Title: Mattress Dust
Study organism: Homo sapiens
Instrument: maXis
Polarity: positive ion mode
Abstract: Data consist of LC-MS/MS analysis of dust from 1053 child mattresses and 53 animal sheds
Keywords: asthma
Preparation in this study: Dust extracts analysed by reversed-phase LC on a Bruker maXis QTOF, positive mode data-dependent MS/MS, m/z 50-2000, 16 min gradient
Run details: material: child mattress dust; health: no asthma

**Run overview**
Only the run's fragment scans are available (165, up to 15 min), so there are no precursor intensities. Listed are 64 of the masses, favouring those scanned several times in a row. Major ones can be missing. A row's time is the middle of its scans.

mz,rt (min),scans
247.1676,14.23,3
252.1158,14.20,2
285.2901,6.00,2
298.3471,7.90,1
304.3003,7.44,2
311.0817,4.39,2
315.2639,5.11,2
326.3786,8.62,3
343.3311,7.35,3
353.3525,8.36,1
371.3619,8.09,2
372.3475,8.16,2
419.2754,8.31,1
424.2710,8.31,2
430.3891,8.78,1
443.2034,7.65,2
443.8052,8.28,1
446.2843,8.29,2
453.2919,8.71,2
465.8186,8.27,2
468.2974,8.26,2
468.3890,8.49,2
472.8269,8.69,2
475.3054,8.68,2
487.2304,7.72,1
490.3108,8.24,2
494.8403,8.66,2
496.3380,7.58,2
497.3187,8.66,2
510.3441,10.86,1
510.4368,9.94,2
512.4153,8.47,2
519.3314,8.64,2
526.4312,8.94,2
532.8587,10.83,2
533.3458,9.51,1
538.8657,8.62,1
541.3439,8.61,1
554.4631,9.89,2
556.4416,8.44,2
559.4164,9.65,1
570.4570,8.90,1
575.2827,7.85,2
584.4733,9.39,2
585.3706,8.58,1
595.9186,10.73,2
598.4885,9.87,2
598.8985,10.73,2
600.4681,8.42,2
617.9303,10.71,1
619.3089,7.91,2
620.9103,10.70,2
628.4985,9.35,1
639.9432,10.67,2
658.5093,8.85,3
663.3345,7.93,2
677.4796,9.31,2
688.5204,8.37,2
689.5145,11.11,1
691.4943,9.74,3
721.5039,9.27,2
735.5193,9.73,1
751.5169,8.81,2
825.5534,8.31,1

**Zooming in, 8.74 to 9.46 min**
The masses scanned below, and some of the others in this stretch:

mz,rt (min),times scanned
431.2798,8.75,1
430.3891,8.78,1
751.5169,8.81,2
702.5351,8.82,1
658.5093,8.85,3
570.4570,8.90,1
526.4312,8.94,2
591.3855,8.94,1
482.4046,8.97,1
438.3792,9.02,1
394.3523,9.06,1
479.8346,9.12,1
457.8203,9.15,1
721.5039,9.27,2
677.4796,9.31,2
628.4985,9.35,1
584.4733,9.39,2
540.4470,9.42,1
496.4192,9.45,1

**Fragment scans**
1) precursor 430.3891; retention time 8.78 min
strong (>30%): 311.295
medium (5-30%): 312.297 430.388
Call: [M]+ of C25H52NO4; a weak lead is bis(2-hydroxyethyl)-methyl-(2-octadecanoyloxyethyl)azanium, CCCCCCCCCCCCCCCCCC(=O)OCC[N+](C)(CCO)CCO or something close to it. Confidence 0.62.

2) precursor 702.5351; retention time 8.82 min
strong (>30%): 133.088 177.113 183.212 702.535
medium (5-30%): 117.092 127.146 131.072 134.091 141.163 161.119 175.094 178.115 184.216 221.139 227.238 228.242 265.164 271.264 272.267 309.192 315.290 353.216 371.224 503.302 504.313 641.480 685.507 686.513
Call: Fragment formulas: 221.139 C10H21O5+, 183.212 C13H27+. Tentative composition C35H76NO12+. Confidence 0.81.

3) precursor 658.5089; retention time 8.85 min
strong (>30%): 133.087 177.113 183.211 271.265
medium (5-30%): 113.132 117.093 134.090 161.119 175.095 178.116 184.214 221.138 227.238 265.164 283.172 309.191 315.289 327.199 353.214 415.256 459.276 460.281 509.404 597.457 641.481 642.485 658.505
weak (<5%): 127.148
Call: Peaks explained: 641.481 C33H69O11+, 459.276 C20H43O11+, 271.265 C17H35O2+, 227.238 C15H31O+, 221.138 C10H21O5+, 183.211 C13H27+. [M+NH4]+ of C33H68O11; a weak lead is C13-Alcohol-10-ethoxylate, CCCCCCCCCCCCCOCCOCCOCCOCCOCCOCCOCCOCCOCCOCCO or something close to it. Confidence 0.52.
Candidates for C33H68O11 [M+NH4]+, with the chance of each: 41% C13-Alcohol-10-ethoxylate, CCCCCCCCCCCCCOCCOCCOCCOCCOCCOCCOCCOCCOCCOCCO; 4% CC(C)CCCCCCCCCCOCCOCCOCCOCCOCCOCCOCCOCCOCCOCCO; 55% something else

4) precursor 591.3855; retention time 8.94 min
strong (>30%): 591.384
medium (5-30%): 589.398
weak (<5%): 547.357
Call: Ion formula C29H60KO9+; adduct and structure open. Another ion of the same compound would help confirm this.

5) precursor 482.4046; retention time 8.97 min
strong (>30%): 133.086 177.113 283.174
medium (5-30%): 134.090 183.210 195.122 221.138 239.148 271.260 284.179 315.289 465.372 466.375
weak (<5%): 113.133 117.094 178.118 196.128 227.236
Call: Fragments: 283.174 C12H27O7+, 239.148 C10H23O6+, 183.210 C13H27+. Likely formula C25H52O7 ([M+NH4]+, ion C25H56NO7+). Confidence 0.86.
Candidates for C25H52O7 [M+NH4]+, with the chance of each: 24% CCCCCCCCCCCCCOCCOCCOCCOCCOCCOCCO; 8% CCCCCCCCCCCC(C)OCCOCCOCCOCCOCCOCCO (in silico); 68% something else

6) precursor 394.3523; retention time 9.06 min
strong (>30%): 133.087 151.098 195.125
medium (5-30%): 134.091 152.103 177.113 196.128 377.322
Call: Fragments: 377.322 C21H45O5+, 151.098 C6H15O4+. Likely formula C21H44O5 ([M+NH4]+, ion C21H48NO5+). Confidence 0.95.
Candidates for C21H44O5 [M+NH4]+, with the chance of each: 43% 2-[2-[2-(2-tridecoxyethoxy)ethoxy]ethoxy]ethanol, CCCCCCCCCCCCCOCCOCCOCCOCCO; 3% 2-[2-[2-(2-tridecan-7-yloxyethoxy)ethoxy]ethoxy]ethanol, CCCCCCC(CCCCCC)OCCOCCOCCOCCO; 3% CCCCCCCCCCCC(C)OCCOCCOCCOCCO (in silico); 51% something else

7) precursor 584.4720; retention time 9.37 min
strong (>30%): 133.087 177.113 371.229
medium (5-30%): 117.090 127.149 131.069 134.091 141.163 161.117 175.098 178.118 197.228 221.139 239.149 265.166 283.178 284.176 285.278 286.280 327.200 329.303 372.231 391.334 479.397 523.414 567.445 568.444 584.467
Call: [M+NH4]+ of C30H62O9; a weak lead is CCCCCCCCCCCCCCOCCOCCOCCOCCOCCOCCOCCOCCO or something close to it. Confidence 0.52. Likely class: Organooxygen compounds.

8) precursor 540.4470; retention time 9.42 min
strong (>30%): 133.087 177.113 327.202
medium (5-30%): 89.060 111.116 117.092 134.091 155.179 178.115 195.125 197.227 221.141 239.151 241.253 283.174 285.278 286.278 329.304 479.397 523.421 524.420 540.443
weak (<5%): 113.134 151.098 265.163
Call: Likely formula C28H58O8 ([M+NH4]+, ion C28H62NO8+). Confidence 0.85. Likely class: Organooxygen compounds. This scan alone may not settle the call.
Candidates for C28H58O8 [M+NH4]+, with the chance of each: 36% CCCCCCCCCCCCCCOCCOCCOCCOCCOCCOCCOCCO; 64% something else

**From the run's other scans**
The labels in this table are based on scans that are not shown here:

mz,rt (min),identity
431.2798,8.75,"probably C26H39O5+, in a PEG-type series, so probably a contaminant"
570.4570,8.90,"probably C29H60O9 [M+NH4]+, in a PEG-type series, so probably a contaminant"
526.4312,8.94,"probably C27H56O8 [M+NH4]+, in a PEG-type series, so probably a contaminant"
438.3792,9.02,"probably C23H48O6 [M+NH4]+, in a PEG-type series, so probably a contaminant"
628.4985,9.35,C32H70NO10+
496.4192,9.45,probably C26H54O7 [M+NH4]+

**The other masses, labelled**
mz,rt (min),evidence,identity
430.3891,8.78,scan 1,"tentatively bis(2-hydroxyethyl)-methyl-(2-octadecanoyloxyethyl)azanium or an isomer, C25H52NO4 [M]+, usually a lab contaminant"
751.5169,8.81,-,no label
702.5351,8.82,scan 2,tentatively C35H76NO12+
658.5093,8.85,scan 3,"tentatively C13-Alcohol-10-ethoxylate or an isomer, C33H68O11 [M+NH4]+, usually a lab contaminant"
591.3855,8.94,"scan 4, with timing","probably [M+K]+ of the molecule that gives 570.4570 (C29H60O9), in a PEG-type series, so probably a contaminant"
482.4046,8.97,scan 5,"probably C25H52O7 [M+NH4]+, in a PEG-type series, so probably a contaminant"
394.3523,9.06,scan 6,"probably C21H44O5 [M+NH4]+, in a PEG-type series, so probably a contaminant"
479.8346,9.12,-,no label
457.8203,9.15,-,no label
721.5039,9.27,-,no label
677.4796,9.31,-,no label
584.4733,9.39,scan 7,"tentatively CCCCCCCCCCCCCCOCCOCCOCCOCCOCCOCCOCCOCCO or an isomer, C30H62O9 [M+NH4]+, usually a lab contaminant"
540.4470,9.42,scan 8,probably C28H58O8 [M+NH4]+

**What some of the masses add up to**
- At 8.90 min, 2 masses probably come from one molecule, C29H60O9, in a PEG-type series, so probably a contaminant: 570.4570 [M+NH4]+ and 591.3855 [M+K]+.